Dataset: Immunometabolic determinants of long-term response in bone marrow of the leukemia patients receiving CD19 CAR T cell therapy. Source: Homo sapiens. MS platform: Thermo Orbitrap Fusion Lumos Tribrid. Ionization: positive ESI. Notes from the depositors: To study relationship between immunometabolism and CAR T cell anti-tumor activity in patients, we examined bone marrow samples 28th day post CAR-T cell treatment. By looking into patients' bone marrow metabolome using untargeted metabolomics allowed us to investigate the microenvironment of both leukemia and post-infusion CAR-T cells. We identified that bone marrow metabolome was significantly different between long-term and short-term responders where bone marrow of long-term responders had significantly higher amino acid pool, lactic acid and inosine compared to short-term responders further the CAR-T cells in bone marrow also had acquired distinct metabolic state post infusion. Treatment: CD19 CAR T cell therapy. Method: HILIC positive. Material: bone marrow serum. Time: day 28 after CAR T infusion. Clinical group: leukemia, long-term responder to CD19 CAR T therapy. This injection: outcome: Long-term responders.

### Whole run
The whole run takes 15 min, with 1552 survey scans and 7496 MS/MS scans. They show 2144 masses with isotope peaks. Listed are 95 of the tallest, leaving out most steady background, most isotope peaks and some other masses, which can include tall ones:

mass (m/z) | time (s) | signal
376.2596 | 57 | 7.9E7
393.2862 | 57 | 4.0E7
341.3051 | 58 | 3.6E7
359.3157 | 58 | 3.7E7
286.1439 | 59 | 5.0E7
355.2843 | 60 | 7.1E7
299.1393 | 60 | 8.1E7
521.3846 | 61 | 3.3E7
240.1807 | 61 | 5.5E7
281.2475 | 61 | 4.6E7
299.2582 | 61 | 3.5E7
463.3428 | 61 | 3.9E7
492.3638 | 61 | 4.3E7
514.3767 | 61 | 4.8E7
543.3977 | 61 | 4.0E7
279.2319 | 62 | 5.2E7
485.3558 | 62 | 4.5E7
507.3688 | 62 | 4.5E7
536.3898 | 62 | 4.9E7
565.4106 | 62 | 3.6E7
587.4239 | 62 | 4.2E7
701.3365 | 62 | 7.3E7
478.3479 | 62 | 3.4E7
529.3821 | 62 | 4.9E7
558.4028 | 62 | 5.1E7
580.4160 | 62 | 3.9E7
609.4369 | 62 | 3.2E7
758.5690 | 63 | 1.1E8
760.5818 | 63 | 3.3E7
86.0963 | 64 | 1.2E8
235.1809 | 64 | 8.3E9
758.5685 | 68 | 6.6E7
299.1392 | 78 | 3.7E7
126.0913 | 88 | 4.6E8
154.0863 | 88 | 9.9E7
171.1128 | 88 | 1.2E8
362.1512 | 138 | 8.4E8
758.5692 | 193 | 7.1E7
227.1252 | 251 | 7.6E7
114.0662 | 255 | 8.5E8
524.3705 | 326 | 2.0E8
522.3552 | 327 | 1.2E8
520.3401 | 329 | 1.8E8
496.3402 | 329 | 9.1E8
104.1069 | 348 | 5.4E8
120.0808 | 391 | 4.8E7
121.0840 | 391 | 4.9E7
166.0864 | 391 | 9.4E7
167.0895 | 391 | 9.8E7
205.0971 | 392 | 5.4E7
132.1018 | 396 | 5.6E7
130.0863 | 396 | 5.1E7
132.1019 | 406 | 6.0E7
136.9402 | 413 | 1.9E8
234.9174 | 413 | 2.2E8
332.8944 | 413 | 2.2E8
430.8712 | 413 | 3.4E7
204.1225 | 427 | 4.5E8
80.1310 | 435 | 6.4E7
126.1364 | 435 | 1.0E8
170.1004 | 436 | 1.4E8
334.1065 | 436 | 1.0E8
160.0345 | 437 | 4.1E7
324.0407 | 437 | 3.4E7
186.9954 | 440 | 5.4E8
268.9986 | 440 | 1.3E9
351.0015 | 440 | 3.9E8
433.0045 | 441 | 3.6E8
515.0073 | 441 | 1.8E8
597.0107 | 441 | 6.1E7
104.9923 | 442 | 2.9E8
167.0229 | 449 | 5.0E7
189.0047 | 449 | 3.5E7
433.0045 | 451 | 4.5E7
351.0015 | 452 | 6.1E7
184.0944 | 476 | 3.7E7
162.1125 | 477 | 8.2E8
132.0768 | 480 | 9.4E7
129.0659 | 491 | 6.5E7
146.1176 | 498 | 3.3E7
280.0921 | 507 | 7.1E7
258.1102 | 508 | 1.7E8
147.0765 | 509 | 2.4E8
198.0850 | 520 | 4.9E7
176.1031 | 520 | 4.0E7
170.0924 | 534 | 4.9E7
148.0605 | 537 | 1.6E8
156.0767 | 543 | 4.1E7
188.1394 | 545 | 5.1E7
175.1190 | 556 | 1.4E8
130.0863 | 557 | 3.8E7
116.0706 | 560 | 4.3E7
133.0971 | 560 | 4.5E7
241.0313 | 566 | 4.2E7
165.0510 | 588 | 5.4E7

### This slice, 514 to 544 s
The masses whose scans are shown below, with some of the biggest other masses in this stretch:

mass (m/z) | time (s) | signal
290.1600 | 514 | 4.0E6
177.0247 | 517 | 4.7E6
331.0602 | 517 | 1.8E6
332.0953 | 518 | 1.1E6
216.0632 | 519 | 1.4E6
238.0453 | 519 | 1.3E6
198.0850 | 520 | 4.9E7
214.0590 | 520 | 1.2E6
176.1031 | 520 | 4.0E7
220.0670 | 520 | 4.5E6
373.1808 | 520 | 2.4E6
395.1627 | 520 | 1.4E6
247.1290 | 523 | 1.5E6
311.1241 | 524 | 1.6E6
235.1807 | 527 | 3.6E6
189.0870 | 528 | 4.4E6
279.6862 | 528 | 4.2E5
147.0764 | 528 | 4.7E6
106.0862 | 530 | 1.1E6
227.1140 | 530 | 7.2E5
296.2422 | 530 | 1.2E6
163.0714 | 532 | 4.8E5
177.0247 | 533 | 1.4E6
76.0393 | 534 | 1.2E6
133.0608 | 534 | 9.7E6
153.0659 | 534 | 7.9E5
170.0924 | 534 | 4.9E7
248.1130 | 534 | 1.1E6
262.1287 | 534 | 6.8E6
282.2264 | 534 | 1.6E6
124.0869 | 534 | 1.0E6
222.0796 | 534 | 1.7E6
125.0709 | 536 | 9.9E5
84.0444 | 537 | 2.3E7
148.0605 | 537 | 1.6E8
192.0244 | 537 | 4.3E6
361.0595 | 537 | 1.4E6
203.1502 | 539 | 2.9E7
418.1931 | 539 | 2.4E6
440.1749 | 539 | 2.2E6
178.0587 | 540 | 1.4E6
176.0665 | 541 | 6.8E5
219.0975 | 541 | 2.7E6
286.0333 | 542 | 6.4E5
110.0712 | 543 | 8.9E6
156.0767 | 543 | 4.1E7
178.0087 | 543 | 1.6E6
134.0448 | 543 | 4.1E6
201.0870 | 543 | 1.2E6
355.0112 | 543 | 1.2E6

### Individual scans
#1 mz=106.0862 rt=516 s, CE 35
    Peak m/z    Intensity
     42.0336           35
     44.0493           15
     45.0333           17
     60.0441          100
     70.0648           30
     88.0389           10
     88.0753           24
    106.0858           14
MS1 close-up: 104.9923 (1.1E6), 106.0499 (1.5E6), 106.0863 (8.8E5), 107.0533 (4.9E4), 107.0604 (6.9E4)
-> Likely formula C4H11NO2 ([M+H]+, ion C4H12NO2+). Confidence 0.99.
Structure candidates for C4H11NO2 [M+H]+, most likely first:
Diethanolamine, OCCNCCO 0.13
not listed 0.87
Assigned peaks:
42.0336 C2H4N+
44.0493 C2H6N+ (C2H6O2 lost)
45.0333 C2H5O+ (C2H7NO lost)
60.0441 C2H6NO+ (C2H6O lost)
70.0648 C4H8N+ (2 H2O lost)
88.0753 C4H10NO+ (H2O lost)
106.0858 precursor

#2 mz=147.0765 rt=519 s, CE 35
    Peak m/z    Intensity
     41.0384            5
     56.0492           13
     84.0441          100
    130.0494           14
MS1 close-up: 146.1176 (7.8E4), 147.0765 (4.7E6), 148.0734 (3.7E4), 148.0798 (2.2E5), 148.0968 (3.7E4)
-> Glutamine, C5H10N2O3, [M+H]+, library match (level 2). SMILES N=C(O)CCC(N)C(=O)O Isomers are not excluded. Class: Organic acids and derivatives > Carboxylic acids and derivatives.
Assigned peaks:
56.0492 C3H6N+ (C2H5NO3 lost)
84.0441 C4H6NO+ (CH5NO2 lost)
130.0494 C5H8NO3+ (NH3 lost)

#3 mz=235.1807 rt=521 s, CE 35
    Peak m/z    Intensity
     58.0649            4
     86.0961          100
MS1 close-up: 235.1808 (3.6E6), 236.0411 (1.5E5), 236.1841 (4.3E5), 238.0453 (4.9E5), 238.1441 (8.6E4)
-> Likely formula C14H22N2O ([M+H]+, ion C14H23N2O+). Confidence 0.99.
Assigned peaks:
86.0961 C5H12N+

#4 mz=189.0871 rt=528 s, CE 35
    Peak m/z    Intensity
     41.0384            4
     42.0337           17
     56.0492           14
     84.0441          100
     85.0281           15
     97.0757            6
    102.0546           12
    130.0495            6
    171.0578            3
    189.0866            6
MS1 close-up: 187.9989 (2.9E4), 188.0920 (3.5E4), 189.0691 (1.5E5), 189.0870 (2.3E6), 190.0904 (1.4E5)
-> Likely formula C7H12N2O4 ([M+H]+, ion C7H13N2O4+). Confidence 0.96. Likely class: Carboxylic acids and derivatives.
Structure candidates for C7H12N2O4 [M+H]+, most likely first:
2-(1-aminoethylideneamino)pentanedioic acid, CC(N)=NC(CCC(=O)O)C(=O)O 0.27
2-(ethyldiazenyl)pentanedioic acid, CCN=NC(CCC(=O)O)C(=O)O 0.10
2-(methyliminomethylamino)pentanedioic acid, CN=CNC(CCC(=O)O)C(=O)O 0.08
not listed 0.55
Assigned peaks:
42.0337 C2H4N+
56.0492 C3H6N+
84.0441 C4H6NO+
85.0281 C4H5O2+
97.0757 C5H9N2+ (C2H4O4 lost)
102.0546 C4H8NO2+ (C3H5NO2 lost)
130.0495 C5H8NO3+ (C2H5NO lost)
189.0866 precursor

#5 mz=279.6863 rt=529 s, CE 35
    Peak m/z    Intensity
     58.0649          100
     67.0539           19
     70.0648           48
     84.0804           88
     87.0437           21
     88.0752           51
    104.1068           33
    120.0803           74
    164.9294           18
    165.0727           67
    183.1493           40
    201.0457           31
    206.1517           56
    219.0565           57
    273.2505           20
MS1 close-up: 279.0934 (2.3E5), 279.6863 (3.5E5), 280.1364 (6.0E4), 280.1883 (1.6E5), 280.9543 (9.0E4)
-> Fragments with one fitting formula: 70.0648 C4H8N+, 67.0539 C5H7+, 58.0649 C3H8N+. The spectrum may be mixed.

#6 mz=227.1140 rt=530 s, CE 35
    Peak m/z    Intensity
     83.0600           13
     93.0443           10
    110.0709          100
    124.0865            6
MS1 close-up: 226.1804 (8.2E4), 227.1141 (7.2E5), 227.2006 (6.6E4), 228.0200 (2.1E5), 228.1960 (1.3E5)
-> Likely formula C9H14N4O3 ([M+H]+, ion C9H15N4O3+). Confidence 0.96.
Structure candidates for C9H14N4O3 [M+H]+, most likely first:
CC(NC(=O)C(N)Cc1cnc[nH]1)C(=O)O 0.12
Alanylhistidine, CC(N)C(=O)NC(Cc1cnc[nH]1)C(=O)O 0.03
not listed 0.85
Assigned peaks:
83.0600 C4H7N2+
93.0443 C5H5N2+
110.0709 C5H8N3+
124.0865 C6H10N3+

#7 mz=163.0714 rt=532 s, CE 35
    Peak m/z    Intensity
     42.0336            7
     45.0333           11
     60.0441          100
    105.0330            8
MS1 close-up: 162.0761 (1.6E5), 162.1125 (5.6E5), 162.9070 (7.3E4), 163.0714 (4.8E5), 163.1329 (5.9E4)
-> Tentatively Serylglycine, NC(CO)C(=O)NCC(=O)O or a related isomer (C5H10N2O4, [M+H]+). Confidence 0.70. Likely class: Carboxylic acids and derivatives.
Assigned peaks:
42.0336 C2H4N+
45.0333 C2H5O+
60.0441 C2H6NO+

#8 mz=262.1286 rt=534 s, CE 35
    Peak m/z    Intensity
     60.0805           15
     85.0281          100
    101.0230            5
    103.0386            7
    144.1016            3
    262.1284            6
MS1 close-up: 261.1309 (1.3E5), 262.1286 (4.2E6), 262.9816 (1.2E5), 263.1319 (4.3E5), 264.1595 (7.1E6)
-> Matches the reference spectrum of CAR 4:1;O2: C11H19NO6, ion [M+H]+. The places of the oxygens and of any double bond are not determined. Belongs to acylcarnitine.
Assigned peaks:
60.0805 C3H10N+
85.0281 C4H5O2+
101.0230 C4H5O3+
103.0386 C4H7O3+
144.1016 C7H14NO2+
262.1284 precursor

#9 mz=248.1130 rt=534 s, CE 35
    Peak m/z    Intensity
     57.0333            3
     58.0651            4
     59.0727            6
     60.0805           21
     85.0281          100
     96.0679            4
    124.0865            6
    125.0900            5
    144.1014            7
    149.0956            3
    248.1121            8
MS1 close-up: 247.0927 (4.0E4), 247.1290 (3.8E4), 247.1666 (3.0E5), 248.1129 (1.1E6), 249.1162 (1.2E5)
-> Neutral formula C10H17NO6 ([M+H]+); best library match Malonylcarnitine, SMILES C[N+](C)(C)CC(CC(=O)[O-])OC(=O)CC(=O)O. No standard was run, so an isomer is possible. Belongs to Fatty Acyls.
Assigned peaks:
57.0333 C3H5O+
58.0651 C3H8N+ dimethyliminium
60.0805 C3H10N+ protonated trimethylamine
85.0281 C4H5O2+ acylcarnitine marker
144.1014 C7H14NO2+
248.1121 precursor

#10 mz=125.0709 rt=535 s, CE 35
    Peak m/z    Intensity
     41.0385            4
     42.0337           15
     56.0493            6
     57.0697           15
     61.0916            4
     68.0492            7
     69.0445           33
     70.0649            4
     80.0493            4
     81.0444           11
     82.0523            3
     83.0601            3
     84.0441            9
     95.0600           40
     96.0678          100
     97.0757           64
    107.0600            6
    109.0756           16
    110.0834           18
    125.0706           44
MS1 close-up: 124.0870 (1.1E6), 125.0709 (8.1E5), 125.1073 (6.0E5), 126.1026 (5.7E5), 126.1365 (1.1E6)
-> Likely formula C6H8N2O ([M+H]+, ion C6H9N2O+). Confidence 0.92. Likely class: Azoles.
Structure candidates for C6H8N2O [M+H]+, most likely first:
2-(3-methylimidazol-4-yl)acetaldehyde, Cn1cncc1CC=O 0.19
Cn1cnc(CC=O)c1 0.19
4-methylpyrazine-1-carbaldehyde, CN1C=CN(C=O)C=C1 0.03
not listed 0.59
Assigned peaks:
41.0385 C3H5+ (C3H4N2O lost)
42.0337 C2H4N+ (C4H5NO lost)
56.0493 C3H6N+ (C3H3NO lost)
57.0697 C4H9+ (C2N2O lost)
68.0492 C4H6N+ (C2H3NO lost)
69.0445 C3H5N2+ (C3H4O lost)
80.0493 C5H6N+ (CH3NO lost)
81.0444 C4H5N2+ (C2H4O lost)
84.0441 C4H6NO+ (C2H3N lost)
95.0600 C5H7N2+ (CH2O lost)
97.0757 C5H9N2+ (CO lost)
107.0600 C6H7N2+ (H2O lost)
125.0706 precursor

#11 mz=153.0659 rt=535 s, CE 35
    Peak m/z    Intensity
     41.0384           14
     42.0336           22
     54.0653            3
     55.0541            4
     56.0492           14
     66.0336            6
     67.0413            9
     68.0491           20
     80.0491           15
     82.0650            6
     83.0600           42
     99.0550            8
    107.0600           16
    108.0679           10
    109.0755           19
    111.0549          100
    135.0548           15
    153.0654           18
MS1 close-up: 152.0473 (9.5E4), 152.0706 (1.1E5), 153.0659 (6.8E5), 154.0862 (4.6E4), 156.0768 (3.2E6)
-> Ion formula C7H9N2O2+; adduct and structure open. Confidence 1.00.
Assigned peaks:
41.0384 C3H5+
42.0336 C2H4N+
56.0492 C3H6N+ (C4H3NO2 lost)
66.0336 C4H4N+ (C3H5NO2 lost)
68.0491 C4H6N+ (C3H3NO2 lost)
80.0491 C5H6N+ (C2H3NO2 lost)
82.0650 C5H8N+ (C2HNO2 lost)
83.0600 C4H7N2+ (C3H2O2 lost)
99.0550 C4H7N2O+ (C3H2O lost)
107.0600 C6H7N2+ (CH2O2 lost)
108.0679 C6H8N2+•
109.0755 C6H9N2+ (CO2 lost)
111.0549 C5H7N2O+ (C2H2O lost)
135.0548 C7H7N2O+ (H2O lost)
153.0654 precursor

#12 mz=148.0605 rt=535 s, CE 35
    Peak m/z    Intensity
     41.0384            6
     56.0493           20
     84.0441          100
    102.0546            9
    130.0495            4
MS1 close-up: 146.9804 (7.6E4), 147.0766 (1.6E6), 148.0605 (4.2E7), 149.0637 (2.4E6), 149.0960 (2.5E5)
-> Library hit: glutamic acid; C5H9NO4; [M+H]+; NC(CCC(=O)O)C(=O)O.
Assigned peaks:
41.0384 C3H5+
56.0493 C3H6N+ (C2H4O4 lost)
84.0441 C4H6NO+ (CH2O2 + H2O lost)
102.0546 C4H8NO2+ (CH2O2 lost)

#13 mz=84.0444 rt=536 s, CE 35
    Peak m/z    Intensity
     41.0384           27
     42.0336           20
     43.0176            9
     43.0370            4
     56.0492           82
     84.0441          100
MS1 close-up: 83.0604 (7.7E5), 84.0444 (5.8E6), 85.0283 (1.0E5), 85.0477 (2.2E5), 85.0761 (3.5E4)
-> Appears at about the same time as scan 12, whose fragments include this mass, so it may be a piece broken off in the ion source. Without that clue: Ion formula C4H6NO+; adduct and structure open. May be an in-source fragment. Confidence 1.00.
Assigned peaks:
41.0384 C3H5+ (HNCO lost)
42.0336 C2H4N+ (C2H2O lost)
43.0176 C2H3O+ (C2H3N lost)
56.0492 C3H6N+ (CO lost)
84.0441 precursor

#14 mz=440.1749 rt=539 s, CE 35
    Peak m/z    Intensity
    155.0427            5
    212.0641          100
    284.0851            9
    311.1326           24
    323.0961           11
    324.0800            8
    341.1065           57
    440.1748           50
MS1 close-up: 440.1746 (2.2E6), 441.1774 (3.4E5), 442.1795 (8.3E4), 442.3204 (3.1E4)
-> Likely formula C16H27N5O8 ([M+Na]+, ion C16H27N5NaO8+). Confidence 0.99.
Structure candidates for C16H27N5O8 [M+Na]+, most likely first:
CC(C)C(NC(=O)CNC(=O)C(CC(N)=O)NC(=O)CCC(N)C(=O)O)C(=O)O (in silico) 0.11
not listed 0.89
Assigned peaks:
155.0427 C4H8N2NaO3+
212.0641 C6H11N3NaO4+
284.0851 C9H15N3NaO6+
323.0961 C13H18NNaO7+•
341.1065 C11H18N4NaO7+ (C5H9NO lost)
440.1748 precursor

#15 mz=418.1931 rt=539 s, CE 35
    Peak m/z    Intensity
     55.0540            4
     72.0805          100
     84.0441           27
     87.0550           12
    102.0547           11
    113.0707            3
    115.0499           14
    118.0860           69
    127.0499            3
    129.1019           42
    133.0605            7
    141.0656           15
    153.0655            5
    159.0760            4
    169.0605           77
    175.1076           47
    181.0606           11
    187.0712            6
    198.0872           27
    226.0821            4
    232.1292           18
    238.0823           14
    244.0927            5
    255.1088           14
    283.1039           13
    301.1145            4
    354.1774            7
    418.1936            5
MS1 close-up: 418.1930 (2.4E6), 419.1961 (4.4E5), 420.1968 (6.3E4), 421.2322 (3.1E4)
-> Comes out with scan 14, and together they fit one molecule, C16H27N5O8, as [M+Na]+ there and [M+H]+ here. The ion is then C16H28N5O8+.
Structure candidates for C16H27N5O8 [M+H]+, most likely first:
CC(C)C(NC(=O)CNC(=O)CNC(=O)CNC(=O)C(N)CCC(=O)O)C(=O)O (in silico) 0.21
not listed 0.79
Assigned peaks:
55.0540 C4H7+
72.0805 C4H10N+
84.0441 C4H6NO+
87.0550 C3H7N2O+
102.0547 C4H8NO2+
115.0499 C4H7N2O2+
118.0860 C5H12NO2+
129.1019 C6H13N2O+
133.0605 C4H9N2O3+
141.0656 C6H9N2O2+
153.0655 C7H9N2O2+
169.0605 C7H9N2O3+
175.1076 C7H15N2O3+
181.0606 C8H9N2O3+
187.0712 C7H11N2O4+
198.0872 C8H12N3O3+
226.0821 C9H12N3O4+
232.1292 C9H18N3O4+
238.0823 C10H12N3O4+
244.0927 C9H14N3O5+
283.1039 C13H17NO6+•
418.1936 precursor

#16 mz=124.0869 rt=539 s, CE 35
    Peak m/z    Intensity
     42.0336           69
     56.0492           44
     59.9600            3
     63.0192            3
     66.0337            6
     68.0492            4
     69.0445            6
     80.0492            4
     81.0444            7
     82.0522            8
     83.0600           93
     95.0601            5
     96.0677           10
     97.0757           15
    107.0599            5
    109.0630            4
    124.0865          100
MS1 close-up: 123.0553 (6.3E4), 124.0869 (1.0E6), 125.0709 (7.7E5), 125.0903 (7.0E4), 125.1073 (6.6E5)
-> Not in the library, but it fragments like 2,3,5-Trimethylpyrazine (Cc1cnc(C)c(C)n1) offset by +0.9952 = +N -CH. (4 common, 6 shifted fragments) Likely C6H9N3, observed as [M+H]+. The link is tentative.
Assigned peaks:
42.0336 C2H4N+ (C4H6N2 lost)
56.0492 C3H6N+ (C3H4N2 lost)
66.0337 C4H4N+ (C2H6N2 lost)
80.0492 C5H6N+ (CH4N2 lost)
81.0444 C4H5N2+ (C2H5N lost)
83.0600 C4H7N2+ (C2H3N lost)
95.0601 C5H7N2+ (CH3N lost)
97.0757 C5H9N2+ (HCN lost)
107.0599 C6H7N2+ (NH3 lost)
124.0865 precursor

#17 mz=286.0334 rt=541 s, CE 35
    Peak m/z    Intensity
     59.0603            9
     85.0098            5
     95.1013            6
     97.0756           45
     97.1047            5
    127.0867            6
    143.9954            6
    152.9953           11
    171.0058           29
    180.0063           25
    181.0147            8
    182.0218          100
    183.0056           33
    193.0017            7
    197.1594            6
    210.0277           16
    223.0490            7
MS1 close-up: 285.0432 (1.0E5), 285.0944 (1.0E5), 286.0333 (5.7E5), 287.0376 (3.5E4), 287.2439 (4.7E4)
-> Tentative formulas, best first: C9H9ClN5O4+, score 0.31. Fragments with one fitting formula: 59.0603 C2H7N2+.

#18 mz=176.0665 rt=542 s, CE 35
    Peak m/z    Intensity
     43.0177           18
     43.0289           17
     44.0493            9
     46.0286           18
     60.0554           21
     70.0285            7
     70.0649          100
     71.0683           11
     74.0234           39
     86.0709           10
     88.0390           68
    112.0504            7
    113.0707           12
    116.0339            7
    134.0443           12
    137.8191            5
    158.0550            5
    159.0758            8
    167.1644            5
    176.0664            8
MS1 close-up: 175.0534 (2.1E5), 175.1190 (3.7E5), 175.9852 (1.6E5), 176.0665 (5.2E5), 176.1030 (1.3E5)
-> Level 3: C5H9N3O4 | [M+H]+ | Guanidinosuccinate or isomer | N=C(N)NC(CC(=O)O)C(=O)O. Belongs to Organic acids and derivatives / Carboxylic acids and derivatives.
Assigned peaks:
43.0177 C2H3O+
44.0493 C2H6N+
46.0286 CH4NO+
70.0285 C3H4NO+
70.0649 C4H8N+
74.0234 C2H4NO2+
86.0709 C3H8N3+ (C2H2O4 lost)
88.0390 C3H6NO2+ (C2H4N2O2 lost)
112.0504 C4H6N3O+ (CH2O2 + H2O lost)
134.0443 C4H8NO4+ (CH2N2 lost)
158.0550 C5H8N3O3+ (H2O lost)
176.0664 precursor

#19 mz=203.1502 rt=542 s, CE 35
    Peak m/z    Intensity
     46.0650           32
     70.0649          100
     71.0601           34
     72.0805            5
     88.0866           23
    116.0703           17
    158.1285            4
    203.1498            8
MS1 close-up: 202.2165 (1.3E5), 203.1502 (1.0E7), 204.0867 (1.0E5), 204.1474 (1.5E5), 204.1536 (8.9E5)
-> Likely formula C8H18N4O2 ([M+H]+, ion C8H19N4O2+). Confidence 0.99. Likely class: Carboxylic acids and derivatives.
Assigned peaks:
46.0650 C2H8N+
70.0649 C4H8N+
71.0601 C3H7N2+
72.0805 C4H10N+
88.0866 C3H10N3+
116.0703 C5H10NO2+ (C3H9N3 lost)
158.1285 C7H16N3O+ (CH3NO lost)
203.1498 precursor

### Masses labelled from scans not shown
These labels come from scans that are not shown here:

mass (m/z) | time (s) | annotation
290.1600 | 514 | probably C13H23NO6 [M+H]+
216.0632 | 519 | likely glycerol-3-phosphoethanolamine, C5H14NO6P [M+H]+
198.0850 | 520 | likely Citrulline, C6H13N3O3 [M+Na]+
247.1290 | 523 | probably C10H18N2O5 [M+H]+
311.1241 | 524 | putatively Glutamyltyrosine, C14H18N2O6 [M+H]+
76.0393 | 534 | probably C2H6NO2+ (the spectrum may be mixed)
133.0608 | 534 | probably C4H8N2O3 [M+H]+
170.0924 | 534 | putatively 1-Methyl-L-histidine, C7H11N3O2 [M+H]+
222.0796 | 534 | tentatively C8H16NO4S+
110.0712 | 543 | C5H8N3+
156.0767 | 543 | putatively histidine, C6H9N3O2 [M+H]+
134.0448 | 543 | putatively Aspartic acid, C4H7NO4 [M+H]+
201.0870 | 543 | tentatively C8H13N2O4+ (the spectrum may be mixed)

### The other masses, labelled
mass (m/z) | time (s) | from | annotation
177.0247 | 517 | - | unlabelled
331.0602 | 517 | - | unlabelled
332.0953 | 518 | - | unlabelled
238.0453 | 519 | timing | probably [M+Na]+ of the molecule that gives 216.0632 (likely glycerol-3-phosphoethanolamine)
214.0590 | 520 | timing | probably [M+K]+ of the molecule that gives 198.0850 (likely Citrulline)
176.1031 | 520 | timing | probably [M+H]+ of the molecule that gives 198.0850 (likely Citrulline)
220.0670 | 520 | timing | probably [M+2Na-H]+ of the molecule that gives 198.0850 (likely Citrulline)
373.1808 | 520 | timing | probably [2M+Na]+ of the molecule that gives 198.0850 (likely Citrulline)
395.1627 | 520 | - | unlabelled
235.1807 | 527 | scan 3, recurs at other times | probably C14H22N2O [M+H]+ (perhaps background, or a peak's tail)
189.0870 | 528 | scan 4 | probably C7H12N2O4 [M+H]+
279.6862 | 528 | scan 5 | unlabelled
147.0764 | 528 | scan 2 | putatively Glutamine, C5H10N2O3 [M+H]+
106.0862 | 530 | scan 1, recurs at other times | probably C4H11NO2 [M+H]+ (perhaps background, or a peak's tail)
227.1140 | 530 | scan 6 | probably C9H14N4O3 [M+H]+
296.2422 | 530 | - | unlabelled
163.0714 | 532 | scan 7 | tentatively Serylglycine or an isomer, C5H10N2O4 [M+H]+
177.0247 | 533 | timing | probably [M+2Na-H]+ of the molecule that gives 133.0608 (C4H8N2O3)
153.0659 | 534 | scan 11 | C7H9N2O2+
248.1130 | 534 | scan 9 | putatively Malonylcarnitine, C10H17NO6 [M+H]+
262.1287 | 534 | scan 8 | putatively CAR 4:1;O2, C11H19NO6 [M+H]+
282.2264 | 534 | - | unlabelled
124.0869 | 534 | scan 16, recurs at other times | probably C6H9N3 [M+H]+ (perhaps background, or a peak's tail)
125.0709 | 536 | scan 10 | probably C6H8N2O [M+H]+
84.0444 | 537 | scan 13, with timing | C4H6NO+, probably an in-source fragment of the molecule that gives 148.0605 (putatively glutamic acid)
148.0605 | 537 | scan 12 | putatively glutamic acid, C5H9NO4 [M+H]+
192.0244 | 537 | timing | probably [M+2Na-H]+ of the molecule that gives 148.0605 (putatively glutamic acid)
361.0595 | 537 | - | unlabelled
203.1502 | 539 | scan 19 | probably C8H18N4O2 [M+H]+
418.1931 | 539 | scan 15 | probably C16H27N5O8 [M+H]+
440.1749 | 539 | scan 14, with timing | probably [M+Na]+ of the molecule that gives 418.1931 (C16H27N5O8)
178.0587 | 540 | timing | probably [M+Na]+ of the molecule that gives 156.0767 (putatively histidine)
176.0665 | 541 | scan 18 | tentatively Guanidinosuccinate or an isomer, C5H9N3O4 [M+H]+
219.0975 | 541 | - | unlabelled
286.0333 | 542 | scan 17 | unlabelled
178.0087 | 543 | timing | probably [M+2Na-H]+ of the molecule that gives 134.0448 (putatively Aspartic acid)
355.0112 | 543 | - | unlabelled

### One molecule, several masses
- At 519 s, 2 masses probably come from one molecule, likely glycerol-3-phosphoethanolamine (C5H14NO6P): 216.0632 [M+H]+ and 238.0453 [M+Na]+.
- At 520 s, 5 masses probably come from one molecule, likely Citrulline (C6H13N3O3): 198.0850 [M+Na]+, 176.1031 [M+H]+, 214.0590 [M+K]+, 220.0670 [M+2Na-H]+ and 373.1808 [2M+Na]+.
- At 534 s, 2 masses probably come from one molecule, C4H8N2O3: 133.0608 [M+H]+ and 177.0247 [M+2Na-H]+.
- At 537 s, 3 masses probably come from one molecule, putatively glutamic acid (C5H9NO4): 148.0605 [M+H]+, 192.0244 [M+2Na-H]+ and 84.0444 fragment.
- At 539 s, 2 masses probably come from one molecule, C16H27N5O8: 418.1931 [M+H]+ and 440.1749 [M+Na]+.
- At 543 s, 2 masses probably come from one molecule, putatively histidine (C6H9N3O2): 156.0767 [M+H]+ and 178.0587 [M+Na]+.
- At 543 s, 2 masses probably come from one molecule, putatively Aspartic acid (C4H7NO4): 134.0448 [M+H]+ and 178.0087 [M+2Na-H]+.